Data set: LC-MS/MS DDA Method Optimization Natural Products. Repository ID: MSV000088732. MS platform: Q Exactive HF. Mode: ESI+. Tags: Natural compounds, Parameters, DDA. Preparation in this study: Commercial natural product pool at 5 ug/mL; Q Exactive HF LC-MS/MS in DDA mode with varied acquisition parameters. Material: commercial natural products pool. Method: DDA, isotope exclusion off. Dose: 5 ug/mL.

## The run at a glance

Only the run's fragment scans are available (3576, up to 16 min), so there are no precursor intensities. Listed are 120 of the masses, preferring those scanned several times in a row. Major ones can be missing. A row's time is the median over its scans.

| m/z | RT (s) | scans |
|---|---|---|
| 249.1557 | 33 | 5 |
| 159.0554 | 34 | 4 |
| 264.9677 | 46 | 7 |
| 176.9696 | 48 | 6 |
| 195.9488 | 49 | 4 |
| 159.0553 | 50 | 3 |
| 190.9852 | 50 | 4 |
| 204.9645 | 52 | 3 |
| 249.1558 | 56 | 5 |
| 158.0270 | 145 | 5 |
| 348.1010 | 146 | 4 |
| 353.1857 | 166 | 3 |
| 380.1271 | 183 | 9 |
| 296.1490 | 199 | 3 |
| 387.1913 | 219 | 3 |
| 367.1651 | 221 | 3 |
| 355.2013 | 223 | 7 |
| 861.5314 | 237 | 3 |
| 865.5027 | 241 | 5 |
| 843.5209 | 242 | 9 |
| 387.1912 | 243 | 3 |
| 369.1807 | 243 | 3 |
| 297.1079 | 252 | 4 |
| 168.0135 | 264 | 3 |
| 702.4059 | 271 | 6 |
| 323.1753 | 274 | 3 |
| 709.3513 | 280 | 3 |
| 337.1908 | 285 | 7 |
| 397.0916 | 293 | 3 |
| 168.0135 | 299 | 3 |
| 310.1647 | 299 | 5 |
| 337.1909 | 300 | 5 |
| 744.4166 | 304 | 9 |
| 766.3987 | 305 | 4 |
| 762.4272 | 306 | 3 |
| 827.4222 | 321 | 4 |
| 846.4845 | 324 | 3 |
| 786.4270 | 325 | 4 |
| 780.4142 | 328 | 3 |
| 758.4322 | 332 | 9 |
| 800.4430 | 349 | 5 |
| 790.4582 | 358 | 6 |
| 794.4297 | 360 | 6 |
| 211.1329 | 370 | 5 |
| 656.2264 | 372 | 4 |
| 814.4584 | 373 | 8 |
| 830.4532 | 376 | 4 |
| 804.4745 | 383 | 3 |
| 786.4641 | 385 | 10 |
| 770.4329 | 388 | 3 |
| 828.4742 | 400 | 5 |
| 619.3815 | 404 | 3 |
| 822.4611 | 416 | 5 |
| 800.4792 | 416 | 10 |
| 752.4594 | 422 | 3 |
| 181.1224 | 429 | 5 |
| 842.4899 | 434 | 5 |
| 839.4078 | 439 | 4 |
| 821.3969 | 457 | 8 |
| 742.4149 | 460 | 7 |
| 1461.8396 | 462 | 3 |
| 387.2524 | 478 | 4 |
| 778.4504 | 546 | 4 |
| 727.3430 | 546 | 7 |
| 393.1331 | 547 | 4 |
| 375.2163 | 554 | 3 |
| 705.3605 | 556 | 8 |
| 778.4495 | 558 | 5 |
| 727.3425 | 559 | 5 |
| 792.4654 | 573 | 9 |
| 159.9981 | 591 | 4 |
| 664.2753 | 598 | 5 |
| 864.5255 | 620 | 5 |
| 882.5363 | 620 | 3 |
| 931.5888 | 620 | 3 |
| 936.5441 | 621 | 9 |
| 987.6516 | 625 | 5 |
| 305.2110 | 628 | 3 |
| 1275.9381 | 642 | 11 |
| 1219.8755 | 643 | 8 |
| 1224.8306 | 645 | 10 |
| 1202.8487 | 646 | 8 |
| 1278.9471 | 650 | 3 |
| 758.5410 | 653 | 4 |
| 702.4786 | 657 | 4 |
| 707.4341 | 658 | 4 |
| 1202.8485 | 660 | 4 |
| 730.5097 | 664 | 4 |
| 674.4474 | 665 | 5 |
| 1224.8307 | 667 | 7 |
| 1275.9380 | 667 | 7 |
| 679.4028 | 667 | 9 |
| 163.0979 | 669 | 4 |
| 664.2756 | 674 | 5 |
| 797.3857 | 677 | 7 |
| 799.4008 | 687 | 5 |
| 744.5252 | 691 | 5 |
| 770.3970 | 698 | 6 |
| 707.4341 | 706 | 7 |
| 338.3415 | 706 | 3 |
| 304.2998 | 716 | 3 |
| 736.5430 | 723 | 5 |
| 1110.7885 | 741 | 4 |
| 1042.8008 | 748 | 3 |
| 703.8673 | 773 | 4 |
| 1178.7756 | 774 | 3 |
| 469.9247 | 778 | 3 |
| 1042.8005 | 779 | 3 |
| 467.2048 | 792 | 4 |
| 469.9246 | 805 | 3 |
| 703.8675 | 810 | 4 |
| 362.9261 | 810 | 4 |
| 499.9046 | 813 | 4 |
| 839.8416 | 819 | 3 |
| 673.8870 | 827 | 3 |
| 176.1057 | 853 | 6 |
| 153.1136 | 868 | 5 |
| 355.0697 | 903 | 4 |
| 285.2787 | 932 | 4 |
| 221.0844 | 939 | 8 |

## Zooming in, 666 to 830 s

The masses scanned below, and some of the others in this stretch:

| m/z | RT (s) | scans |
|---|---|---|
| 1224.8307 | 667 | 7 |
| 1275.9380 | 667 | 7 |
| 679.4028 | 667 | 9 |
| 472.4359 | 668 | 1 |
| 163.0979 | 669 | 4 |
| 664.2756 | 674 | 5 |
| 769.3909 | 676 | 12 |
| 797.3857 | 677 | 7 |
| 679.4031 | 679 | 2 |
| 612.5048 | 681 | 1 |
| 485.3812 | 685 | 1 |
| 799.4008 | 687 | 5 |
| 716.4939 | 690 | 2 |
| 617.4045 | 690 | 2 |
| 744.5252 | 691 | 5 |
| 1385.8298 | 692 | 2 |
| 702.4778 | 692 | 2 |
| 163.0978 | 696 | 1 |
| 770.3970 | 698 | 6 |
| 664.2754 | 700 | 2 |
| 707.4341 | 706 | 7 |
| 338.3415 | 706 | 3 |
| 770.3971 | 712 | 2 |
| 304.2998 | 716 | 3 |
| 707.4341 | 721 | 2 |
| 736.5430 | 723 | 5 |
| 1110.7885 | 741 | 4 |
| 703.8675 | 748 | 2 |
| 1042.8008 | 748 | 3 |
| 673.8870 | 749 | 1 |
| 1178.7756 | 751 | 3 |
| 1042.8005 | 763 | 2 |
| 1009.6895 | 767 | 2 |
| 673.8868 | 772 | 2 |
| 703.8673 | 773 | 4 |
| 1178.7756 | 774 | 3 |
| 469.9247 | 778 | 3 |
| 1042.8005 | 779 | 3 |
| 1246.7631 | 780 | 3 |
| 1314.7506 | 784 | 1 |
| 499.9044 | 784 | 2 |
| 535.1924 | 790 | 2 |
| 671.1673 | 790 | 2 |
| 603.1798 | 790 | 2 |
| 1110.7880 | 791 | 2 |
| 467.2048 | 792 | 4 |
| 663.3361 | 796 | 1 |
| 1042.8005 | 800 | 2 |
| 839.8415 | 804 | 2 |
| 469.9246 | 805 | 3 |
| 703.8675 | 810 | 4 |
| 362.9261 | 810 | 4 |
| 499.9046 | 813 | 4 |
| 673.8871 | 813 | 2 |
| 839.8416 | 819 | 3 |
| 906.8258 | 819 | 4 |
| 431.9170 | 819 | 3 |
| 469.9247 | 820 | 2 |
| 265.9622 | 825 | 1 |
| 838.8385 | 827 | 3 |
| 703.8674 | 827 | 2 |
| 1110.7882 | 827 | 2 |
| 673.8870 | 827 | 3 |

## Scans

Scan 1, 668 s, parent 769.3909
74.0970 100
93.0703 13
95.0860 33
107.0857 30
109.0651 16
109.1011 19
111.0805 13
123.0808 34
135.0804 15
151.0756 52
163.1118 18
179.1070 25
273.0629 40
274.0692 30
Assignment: Likely formula C41H56N2O12 ([M+H]+, ion C41H57N2O12+).
Possible structures for C41H56N2O12 [M+H]+ (probability):
0.29 CCN(CC)C(=O)COc1cc2c(O)c3c(O)c(C)c4c(c13)C(=O)C(C)(OC=CC(OC)C(C)C(O)C(C)C(O)C(C)C(O)C(C)C=CC=C(C)C(=O)N2)O4
0.07 CCCNCc1c2c(O)c3c(O)c(C)c4c(c3c1O)C(=O)C(C)(OC=CC(OC)C(C)C(OC(C)=O)C(C)C(O)C(C)C(O)C(C)C=CC=C(C)C(=O)N2)O4
0.64 not listed
Peak assignments:
74.0970: C4H12N+
93.0703: C7H9+
95.0860: C7H11+
107.0857: C8H11+
109.0651: C7H9O+
109.1011: C8H13+
111.0805: C7H11O+
123.0808: C8H11O+
135.0804: C9H11O+
151.0756: C9H11O2+
163.1118: C11H15O+
179.1070: C11H15O2+
273.0629: C14H11NO5+•
274.0692: C11H14O8+•

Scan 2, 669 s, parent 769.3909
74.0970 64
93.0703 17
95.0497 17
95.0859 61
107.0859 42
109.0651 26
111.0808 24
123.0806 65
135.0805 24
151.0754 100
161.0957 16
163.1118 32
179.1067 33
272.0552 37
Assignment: Likely formula C41H56N2O12 ([M+H]+, ion C41H57N2O12+).
Possible structures for C41H56N2O12 [M+H]+ (probability):
0.29 CCN(CC)C(=O)COc1cc2c(O)c3c(O)c(C)c4c(c13)C(=O)C(C)(OC=CC(OC)C(C)C(O)C(C)C(O)C(C)C(O)C(C)C=CC=C(C)C(=O)N2)O4
0.07 CCCNCc1c2c(O)c3c(O)c(C)c4c(c3c1O)C(=O)C(C)(OC=CC(OC)C(C)C(OC(C)=O)C(C)C(O)C(C)C(O)C(C)C=CC=C(C)C(=O)N2)O4
0.64 not listed
Peak assignments:
74.0970: C4H12N+
93.0703: C7H9+
95.0497: C6H7O+
95.0859: C7H11+
107.0859: C8H11+
109.0651: C7H9O+
111.0808: C7H11O+
123.0806: C8H11O+
135.0805: C9H11O+
151.0754: C9H11O2+
161.0957: C11H13O+
163.1118: C11H15O+
179.1067: C11H15O2+
272.0552: C14H10NO5+

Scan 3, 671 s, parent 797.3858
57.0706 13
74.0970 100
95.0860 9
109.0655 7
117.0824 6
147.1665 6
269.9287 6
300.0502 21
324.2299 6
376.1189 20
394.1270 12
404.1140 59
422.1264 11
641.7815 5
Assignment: Likely formula C42H56N2O13 ([M+H]+, ion C42H57N2O13+). This scan alone may not settle the call.
Peak assignments:
57.0706: C4H9+
74.0970: C4H12N+
95.0860: C7H11+
109.0655: C7H9O+
300.0502: C15H10NO6+
376.1189: C22H18NO5+
394.1270: C19H22O9+•
404.1140: C23H18NO6+
422.1264: C26H18N2O4+•

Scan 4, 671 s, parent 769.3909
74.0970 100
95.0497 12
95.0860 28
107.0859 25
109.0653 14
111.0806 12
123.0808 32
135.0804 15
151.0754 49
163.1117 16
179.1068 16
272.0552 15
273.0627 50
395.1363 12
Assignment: Likely formula C41H56N2O12 ([M+H]+, ion C41H57N2O12+).
Possible structures for C41H56N2O12 [M+H]+ (probability):
0.29 CCN(CC)C(=O)COc1cc2c(O)c3c(O)c(C)c4c(c13)C(=O)C(C)(OC=CC(OC)C(C)C(O)C(C)C(O)C(C)C(O)C(C)C=CC=C(C)C(=O)N2)O4
0.07 CCCNCc1c2c(O)c3c(O)c(C)c4c(c3c1O)C(=O)C(C)(OC=CC(OC)C(C)C(OC(C)=O)C(C)C(O)C(C)C(O)C(C)C=CC=C(C)C(=O)N2)O4
0.64 not listed
Peak assignments:
74.0970: C4H12N+
95.0497: C6H7O+
95.0860: C7H11+
107.0859: C8H11+
109.0653: C7H9O+
111.0806: C7H11O+
123.0808: C8H11O+
135.0804: C9H11O+
151.0754: C9H11O2+
163.1117: C11H15O+
179.1068: C11H15O2+
272.0552: C14H10NO5+
273.0627: C14H11NO5+•
395.1363: C22H21NO6+•

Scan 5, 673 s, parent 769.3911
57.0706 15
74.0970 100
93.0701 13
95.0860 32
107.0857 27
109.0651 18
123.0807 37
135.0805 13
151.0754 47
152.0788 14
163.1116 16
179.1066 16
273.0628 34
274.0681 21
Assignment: Likely formula C41H56N2O12 ([M+H]+, ion C41H57N2O12+).
Possible structures for C41H56N2O12 [M+H]+ (probability):
0.29 CCN(CC)C(=O)COc1cc2c(O)c3c(O)c(C)c4c(c13)C(=O)C(C)(OC=CC(OC)C(C)C(O)C(C)C(O)C(C)C(O)C(C)C=CC=C(C)C(=O)N2)O4
0.07 CCCNCc1c2c(O)c3c(O)c(C)c4c(c3c1O)C(=O)C(C)(OC=CC(OC)C(C)C(OC(C)=O)C(C)C(O)C(C)C(O)C(C)C=CC=C(C)C(=O)N2)O4
0.64 not listed
Peak assignments:
57.0706: C4H9+
74.0970: C4H12N+
93.0701: C7H9+
95.0860: C7H11+
107.0857: C8H11+
109.0651: C7H9O+
123.0807: C8H11O+
135.0805: C9H11O+
151.0754: C9H11O2+
163.1116: C11H15O+
179.1066: C11H15O2+
273.0628: C14H11NO5+•
274.0681: C11H14O8+•

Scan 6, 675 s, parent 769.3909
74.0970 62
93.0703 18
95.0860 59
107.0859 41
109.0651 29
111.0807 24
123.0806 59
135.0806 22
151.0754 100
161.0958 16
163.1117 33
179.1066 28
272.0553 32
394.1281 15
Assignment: Likely formula C41H56N2O12 ([M+H]+, ion C41H57N2O12+).
Possible structures for C41H56N2O12 [M+H]+ (probability):
0.29 CCN(CC)C(=O)COc1cc2c(O)c3c(O)c(C)c4c(c13)C(=O)C(C)(OC=CC(OC)C(C)C(O)C(C)C(O)C(C)C(O)C(C)C=CC=C(C)C(=O)N2)O4
0.07 CCCNCc1c2c(O)c3c(O)c(C)c4c(c3c1O)C(=O)C(C)(OC=CC(OC)C(C)C(OC(C)=O)C(C)C(O)C(C)C(O)C(C)C=CC=C(C)C(=O)N2)O4
0.64 not listed
Peak assignments:
74.0970: C4H12N+
93.0703: C7H9+
95.0860: C7H11+
107.0859: C8H11+
109.0651: C7H9O+
111.0807: C7H11O+
123.0806: C8H11O+
135.0806: C9H11O+
151.0754: C9H11O2+
161.0958: C11H13O+
163.1117: C11H15O+
179.1066: C11H15O2+
272.0553: C14H10NO5+
394.1281: C22H20NO6+

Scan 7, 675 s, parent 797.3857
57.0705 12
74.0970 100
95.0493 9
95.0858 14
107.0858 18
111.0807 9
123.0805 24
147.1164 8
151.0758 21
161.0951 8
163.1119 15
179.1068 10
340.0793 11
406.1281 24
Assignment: [M+H]+ of C42H56N2O13; a weak lead is CCN(C)C(=O)COc1cc2c(O)c3c(O)c(C)c4c(c13)C(=O)C(C)(OC=CC(OC)C(C)C(OC(C)=O)C(C)C(O)C(C)C(O)C(C)C=CC=C(C)C(=O)N2)O4 or something close to it.
Peak assignments:
57.0705: C4H9+
74.0970: C4H12N+
95.0493: C6H7O+
95.0858: C7H11+
107.0858: C8H11+
111.0807: C7H11O+
123.0805: C8H11O+
147.1164: C11H15+
151.0758: C9H11O2+
163.1119: C11H15O+
179.1068: C11H15O2+
340.0793: C15H16O9+•
406.1281: C23H20NO6+

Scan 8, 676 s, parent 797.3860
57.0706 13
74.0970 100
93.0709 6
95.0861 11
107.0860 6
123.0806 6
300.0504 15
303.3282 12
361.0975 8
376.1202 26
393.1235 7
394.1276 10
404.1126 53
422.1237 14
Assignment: Likely formula C42H56N2O13 ([M+H]+, ion C42H57N2O13+). This scan alone may not settle the call.
Peak assignments:
57.0706: C4H9+
74.0970: C4H12N+
93.0709: C7H9+
95.0861: C7H11+
107.0860: C8H11+
123.0806: C8H11O+
300.0504: C15H10NO6+
376.1202: C25H16N2O2+•
393.1235: C25H17N2O3+
404.1126: C23H18NO6+
422.1237: C23H20NO7+

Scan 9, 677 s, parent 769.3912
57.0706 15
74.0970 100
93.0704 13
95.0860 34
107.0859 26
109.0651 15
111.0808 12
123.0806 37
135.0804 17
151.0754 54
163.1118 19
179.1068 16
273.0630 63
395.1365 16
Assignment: Likely formula C41H56N2O12 ([M+H]+, ion C41H57N2O12+).
Possible structures for C41H56N2O12 [M+H]+ (probability):
0.29 CCN(CC)C(=O)COc1cc2c(O)c3c(O)c(C)c4c(c13)C(=O)C(C)(OC=CC(OC)C(C)C(O)C(C)C(O)C(C)C(O)C(C)C=CC=C(C)C(=O)N2)O4
0.07 CCCNCc1c2c(O)c3c(O)c(C)c4c(c3c1O)C(=O)C(C)(OC=CC(OC)C(C)C(OC(C)=O)C(C)C(O)C(C)C(O)C(C)C=CC=C(C)C(=O)N2)O4
0.64 not listed
Peak assignments:
57.0706: C4H9+
74.0970: C4H12N+
93.0704: C7H9+
95.0860: C7H11+
107.0859: C8H11+
109.0651: C7H9O+
111.0808: C7H11O+
123.0806: C8H11O+
135.0804: C9H11O+
151.0754: C9H11O2+
163.1118: C11H15O+
179.1068: C11H15O2+
273.0630: C14H11NO5+•
395.1365: C22H21NO6+•

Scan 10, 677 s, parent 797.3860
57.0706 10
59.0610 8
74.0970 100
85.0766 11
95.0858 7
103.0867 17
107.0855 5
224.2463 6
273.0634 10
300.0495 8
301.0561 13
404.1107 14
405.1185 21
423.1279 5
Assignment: Likely formula C42H56N2O13 ([M+H]+, ion C42H57N2O13+). This scan alone may not settle the call.
Peak assignments:
57.0706: C4H9+
59.0610: C2H7N2+
74.0970: C4H12N+
85.0766: C4H9N2+
95.0858: C7H11+
103.0867: C4H11N2O+
107.0855: C8H11+
273.0634: C14H11NO5+•
301.0561: C12H13O9+
404.1107: C20H20O9+•
405.1185: C20H21O9+
423.1279: C20H23O10+

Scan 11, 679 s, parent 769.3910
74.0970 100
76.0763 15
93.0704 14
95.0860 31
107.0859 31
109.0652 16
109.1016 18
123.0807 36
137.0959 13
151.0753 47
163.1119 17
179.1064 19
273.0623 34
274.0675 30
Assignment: Likely formula C41H56N2O12 ([M+H]+, ion C41H57N2O12+).
Possible structures for C41H56N2O12 [M+H]+ (probability):
0.29 CCN(CC)C(=O)COc1cc2c(O)c3c(O)c(C)c4c(c13)C(=O)C(C)(OC=CC(OC)C(C)C(O)C(C)C(O)C(C)C(O)C(C)C=CC=C(C)C(=O)N2)O4
0.07 CCCNCc1c2c(O)c3c(O)c(C)c4c(c3c1O)C(=O)C(C)(OC=CC(OC)C(C)C(OC(C)=O)C(C)C(O)C(C)C(O)C(C)C=CC=C(C)C(=O)N2)O4
0.64 not listed
Peak assignments:
74.0970: C4H12N+
76.0763: C3H10NO+
93.0704: C7H9+
95.0860: C7H11+
107.0859: C8H11+
109.0652: C7H9O+
109.1016: C8H13+
123.0807: C8H11O+
137.0959: C9H13O+
151.0753: C9H11O2+
163.1119: C11H15O+
179.1064: C11H15O2+
274.0675: C11H14O8+•

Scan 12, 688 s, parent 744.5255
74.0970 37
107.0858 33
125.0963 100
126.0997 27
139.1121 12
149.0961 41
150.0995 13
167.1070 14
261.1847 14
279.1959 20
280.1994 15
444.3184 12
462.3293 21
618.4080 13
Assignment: Composition C40H74NO11+; not identified further.
Peak assignments:
107.0858: C8H11+
125.0963: C8H13O+
139.1121: C9H15O+
149.0961: C10H13O+
167.1070: C10H15O2+
261.1847: C17H25O2+
279.1959: C17H27O3+

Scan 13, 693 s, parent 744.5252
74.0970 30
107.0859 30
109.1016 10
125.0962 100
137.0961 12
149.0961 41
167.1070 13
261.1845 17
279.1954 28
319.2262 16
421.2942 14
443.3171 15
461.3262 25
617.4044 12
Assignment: Composition C40H74NO11+; not identified further.
Peak assignments:
107.0859: C8H11+
109.1016: C8H13+
125.0962: C8H13O+
137.0961: C9H13O+
149.0961: C10H13O+
167.1070: C10H15O2+
261.1845: C17H25O2+
279.1954: C17H27O3+
319.2262: C20H31O3+
421.2942: C25H41O5+

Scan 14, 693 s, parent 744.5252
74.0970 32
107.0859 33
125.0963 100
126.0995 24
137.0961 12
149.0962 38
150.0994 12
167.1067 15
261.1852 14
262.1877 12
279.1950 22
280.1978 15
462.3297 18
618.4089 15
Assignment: Composition C40H74NO11+; not identified further.
Peak assignments:
107.0859: C8H11+
125.0963: C8H13O+
137.0961: C9H13O+
149.0962: C10H13O+
167.1067: C10H15O2+
261.1852: C17H25O2+
279.1950: C17H27O3+

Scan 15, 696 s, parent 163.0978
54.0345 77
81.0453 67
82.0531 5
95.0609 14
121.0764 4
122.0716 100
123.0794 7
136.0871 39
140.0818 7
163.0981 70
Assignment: Composition C8H11N4+; not identified further.
Peak assignments:
54.0345: C3H4N+
81.0453: C4H5N2+
95.0609: C5H7N2+
122.0716: C6H8N3+
136.0871: C7H10N3+
163.0981: precursor

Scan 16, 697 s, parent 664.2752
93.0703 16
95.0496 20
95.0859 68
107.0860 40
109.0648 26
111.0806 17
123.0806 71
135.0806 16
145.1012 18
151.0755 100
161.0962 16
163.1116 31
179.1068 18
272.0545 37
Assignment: Composition C36H42NO11+; not identified further.
Peak assignments:
93.0703: C7H9+
95.0496: C6H7O+
95.0859: C7H11+
107.0860: C8H11+
109.0648: C7H9O+
111.0806: C7H11O+
123.0806: C8H11O+
135.0806: C9H11O+
145.1012: C11H13+
151.0755: C9H11O2+
161.0962: C11H13O+
163.1116: C11H15O+
179.1068: C11H15O2+

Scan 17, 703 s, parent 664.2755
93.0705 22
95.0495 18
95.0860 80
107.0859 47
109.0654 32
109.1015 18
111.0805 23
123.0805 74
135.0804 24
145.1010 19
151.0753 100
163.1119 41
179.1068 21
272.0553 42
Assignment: Composition C36H42NO11+; not identified further.
Peak assignments:
93.0705: C7H9+
95.0495: C6H7O+
95.0860: C7H11+
107.0859: C8H11+
109.0654: C7H9O+
109.1015: C8H13+
111.0805: C7H11O+
123.0805: C8H11O+
135.0804: C9H11O+
145.1010: C11H13+
151.0753: C9H11O2+
163.1119: C11H15O+
179.1068: C11H15O2+
272.0553: C14H10NO5+

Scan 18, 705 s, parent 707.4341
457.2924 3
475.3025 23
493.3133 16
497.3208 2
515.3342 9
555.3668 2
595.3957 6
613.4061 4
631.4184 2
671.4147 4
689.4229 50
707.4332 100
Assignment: Likely formula C37H64O11 ([M+Na]+, ion C37H64NaO11+).
Possible structures for C37H64O11 [M+Na]+ (probability):
0.13 CCC1(C2CCC(CC)(C3OC(C4OC(O)(CO)C(C)CC4C)CC3C)O2)CCC2(CC(O)C(C)C(C(C)C(OC)C(C)C(=O)O)O2)O1
0.08 CCC(C(=O)O)C(OC)C(C)C1OC2(CCC(C)(C3CCC(CC)(C4OC(C5OC(O)(CO)C(C)CC5C)CC4C)O3)O2)CC(O)C1C
0.04 CCC1(C2OC(C3OC(O)(CO)C(C)CC3C)CC2C)CCC(C2(C)CCC3(CC(OC)C(C)C(C(C)C(OC)C(C)C(=O)O)O3)O2)O1
0.75 not listed
Peak assignments:
457.2924: C26H42NaO5+
475.3025: C26H44NaO6+
493.3133: C26H46NaO7+
515.3342: C29H48NaO6+
613.4061: C35H58NaO7+
689.4229: C37H62NaO10+
707.4332: precursor

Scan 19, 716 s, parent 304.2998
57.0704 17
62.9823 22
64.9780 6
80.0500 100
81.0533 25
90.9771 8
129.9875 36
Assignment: [M]+ of C21H38N: Cetylpyridinium, CCCCCCCCCCCCCCCC[n+]1ccccc1, or an isomer much like it. Likely class: Pyridines and derivatives.
Peak assignments:
57.0704: C4H9+
80.0500: C5H6N+

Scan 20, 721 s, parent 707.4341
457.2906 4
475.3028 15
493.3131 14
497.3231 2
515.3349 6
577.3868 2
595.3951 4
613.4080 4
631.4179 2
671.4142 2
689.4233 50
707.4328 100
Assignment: Likely formula C37H64O11 ([M+Na]+, ion C37H64NaO11+).
Possible structures for C37H64O11 [M+Na]+ (probability):
0.13 CCC1(C2CCC(CC)(C3OC(C4OC(O)(CO)C(C)CC4C)CC3C)O2)CCC2(CC(O)C(C)C(C(C)C(OC)C(C)C(=O)O)O2)O1
0.08 CCC(C(=O)O)C(OC)C(C)C1OC2(CCC(C)(C3CCC(CC)(C4OC(C5OC(O)(CO)C(C)CC5C)CC4C)O3)O2)CC(O)C1C
0.04 CCC1(C2OC(C3OC(O)(CO)C(C)CC3C)CC2C)CCC(C2(C)CCC3(CC(OC)C(C)C(C(C)C(OC)C(C)C(=O)O)O3)O2)O1
0.75 not listed
Peak assignments:
475.3028: C26H44NaO6+
493.3131: C26H46NaO7+
497.3231: C29H46NaO5+
515.3349: C29H48NaO6+
613.4080: C35H58NaO7+
631.4179: C35H60NaO8+
689.4233: C37H62NaO10+
707.4328: precursor

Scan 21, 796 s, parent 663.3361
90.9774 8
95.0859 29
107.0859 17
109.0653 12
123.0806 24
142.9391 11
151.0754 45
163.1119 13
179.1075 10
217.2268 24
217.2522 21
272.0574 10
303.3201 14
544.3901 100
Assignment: Small ions: 163.1119 C11H15O+, 151.0754 C9H11O2+, 123.0806 C8H11O+, 109.0653 C7H9O+, 107.0859 C8H11+, 95.0859 C7H11+.

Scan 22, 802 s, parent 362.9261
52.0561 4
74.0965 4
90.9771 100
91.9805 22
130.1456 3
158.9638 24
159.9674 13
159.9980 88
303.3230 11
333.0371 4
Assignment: Likely salt cluster ion.

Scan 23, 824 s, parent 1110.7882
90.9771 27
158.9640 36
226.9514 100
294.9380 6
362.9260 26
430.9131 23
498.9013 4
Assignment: Likely salt cluster ion.

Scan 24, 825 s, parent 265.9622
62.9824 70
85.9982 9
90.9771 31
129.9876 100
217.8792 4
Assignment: Likely inorganic or metal-containing ion.

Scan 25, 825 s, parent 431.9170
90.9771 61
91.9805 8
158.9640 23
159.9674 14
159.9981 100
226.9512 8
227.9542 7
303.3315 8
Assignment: Likely inorganic or metal-containing ion.

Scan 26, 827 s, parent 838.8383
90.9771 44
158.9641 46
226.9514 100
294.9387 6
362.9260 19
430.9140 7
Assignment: Likely salt cluster ion. This scan alone may not settle the call.

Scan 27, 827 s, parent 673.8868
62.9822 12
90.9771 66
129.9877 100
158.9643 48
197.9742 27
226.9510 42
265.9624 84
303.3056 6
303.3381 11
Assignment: Likely inorganic or metal-containing ion.

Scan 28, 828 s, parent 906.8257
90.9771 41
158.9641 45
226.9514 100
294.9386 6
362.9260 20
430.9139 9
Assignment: Likely salt cluster ion. This scan alone may not settle the call.

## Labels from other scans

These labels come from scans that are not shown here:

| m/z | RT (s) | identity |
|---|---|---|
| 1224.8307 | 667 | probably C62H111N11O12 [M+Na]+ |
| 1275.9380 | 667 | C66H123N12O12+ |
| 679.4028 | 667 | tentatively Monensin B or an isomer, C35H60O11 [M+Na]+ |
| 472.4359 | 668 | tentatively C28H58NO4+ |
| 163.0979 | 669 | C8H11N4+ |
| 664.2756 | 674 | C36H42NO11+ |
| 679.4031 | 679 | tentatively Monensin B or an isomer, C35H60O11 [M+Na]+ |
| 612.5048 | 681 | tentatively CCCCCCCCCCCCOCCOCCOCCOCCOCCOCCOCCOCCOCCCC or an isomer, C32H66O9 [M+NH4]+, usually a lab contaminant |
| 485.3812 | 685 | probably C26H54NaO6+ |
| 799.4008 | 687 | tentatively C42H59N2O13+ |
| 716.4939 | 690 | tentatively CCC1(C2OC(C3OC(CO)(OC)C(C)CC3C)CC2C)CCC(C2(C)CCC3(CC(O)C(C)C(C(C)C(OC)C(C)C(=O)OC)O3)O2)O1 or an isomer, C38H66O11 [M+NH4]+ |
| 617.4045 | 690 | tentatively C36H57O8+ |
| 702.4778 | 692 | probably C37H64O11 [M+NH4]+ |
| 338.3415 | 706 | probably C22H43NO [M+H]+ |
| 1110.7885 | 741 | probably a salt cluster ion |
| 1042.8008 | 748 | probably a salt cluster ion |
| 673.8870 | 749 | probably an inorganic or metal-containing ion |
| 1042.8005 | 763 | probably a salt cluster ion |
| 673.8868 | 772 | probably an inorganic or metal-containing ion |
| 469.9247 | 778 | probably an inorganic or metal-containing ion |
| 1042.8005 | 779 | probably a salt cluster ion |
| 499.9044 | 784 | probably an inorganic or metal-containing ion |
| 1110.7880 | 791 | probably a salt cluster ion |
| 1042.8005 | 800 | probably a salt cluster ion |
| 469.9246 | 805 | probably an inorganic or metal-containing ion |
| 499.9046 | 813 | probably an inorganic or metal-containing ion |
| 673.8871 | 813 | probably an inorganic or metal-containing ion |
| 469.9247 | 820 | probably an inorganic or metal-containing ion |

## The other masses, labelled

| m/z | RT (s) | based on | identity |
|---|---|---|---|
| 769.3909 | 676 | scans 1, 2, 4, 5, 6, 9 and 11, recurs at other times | probably C41H56N2O12 [M+H]+ (perhaps background, or a peak's tail) |
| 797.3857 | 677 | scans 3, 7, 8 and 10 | tentatively CCN(C)C(=O)COc1cc2c(O)c3c(O)c(C)c4c(c13)C(=O)C(C)(OC=CC(OC)C(C)C(OC(C)=O)C(C)C(O)C(C)C(O)C(C)C=CC=C(C)C(=O)N2)O4 or an isomer, C42H56N2O13 [M+H]+ |
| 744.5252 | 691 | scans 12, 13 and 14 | C40H74NO11+ |
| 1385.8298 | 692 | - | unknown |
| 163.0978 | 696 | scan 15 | C8H11N4+ |
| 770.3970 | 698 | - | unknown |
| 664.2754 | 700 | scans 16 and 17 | C36H42NO11+ |
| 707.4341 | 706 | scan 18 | probably C37H64O11 [M+Na]+ |
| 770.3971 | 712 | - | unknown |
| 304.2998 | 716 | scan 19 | Cetylpyridinium or an isomer, C21H38N [M]+, usually a lab contaminant |
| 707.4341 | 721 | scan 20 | probably C37H64O11 [M+Na]+ |
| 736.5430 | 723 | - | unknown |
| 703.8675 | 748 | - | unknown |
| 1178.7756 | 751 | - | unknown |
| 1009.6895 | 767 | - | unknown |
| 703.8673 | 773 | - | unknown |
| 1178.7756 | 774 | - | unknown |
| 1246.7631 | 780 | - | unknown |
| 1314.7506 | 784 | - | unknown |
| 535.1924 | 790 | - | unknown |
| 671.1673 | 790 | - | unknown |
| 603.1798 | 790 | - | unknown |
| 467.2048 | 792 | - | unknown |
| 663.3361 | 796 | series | probably a PEG-type polymer or detergent, one of a series with steps of C2H4O |
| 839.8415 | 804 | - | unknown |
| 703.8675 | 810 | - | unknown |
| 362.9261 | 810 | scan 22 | probably a salt cluster ion |
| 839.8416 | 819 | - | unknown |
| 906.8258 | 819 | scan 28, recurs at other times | probably a salt cluster ion (perhaps background, or a peak's tail) |
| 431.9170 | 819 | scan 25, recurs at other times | probably an inorganic or metal-containing ion (perhaps background, or a peak's tail) |
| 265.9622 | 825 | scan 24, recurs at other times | probably an inorganic or metal-containing ion (perhaps background, or a peak's tail) |
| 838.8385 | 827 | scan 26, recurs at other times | probably a salt cluster ion (perhaps background, or a peak's tail) |
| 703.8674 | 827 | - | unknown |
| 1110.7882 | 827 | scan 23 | probably a salt cluster ion |
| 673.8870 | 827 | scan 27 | probably an inorganic or metal-containing ion |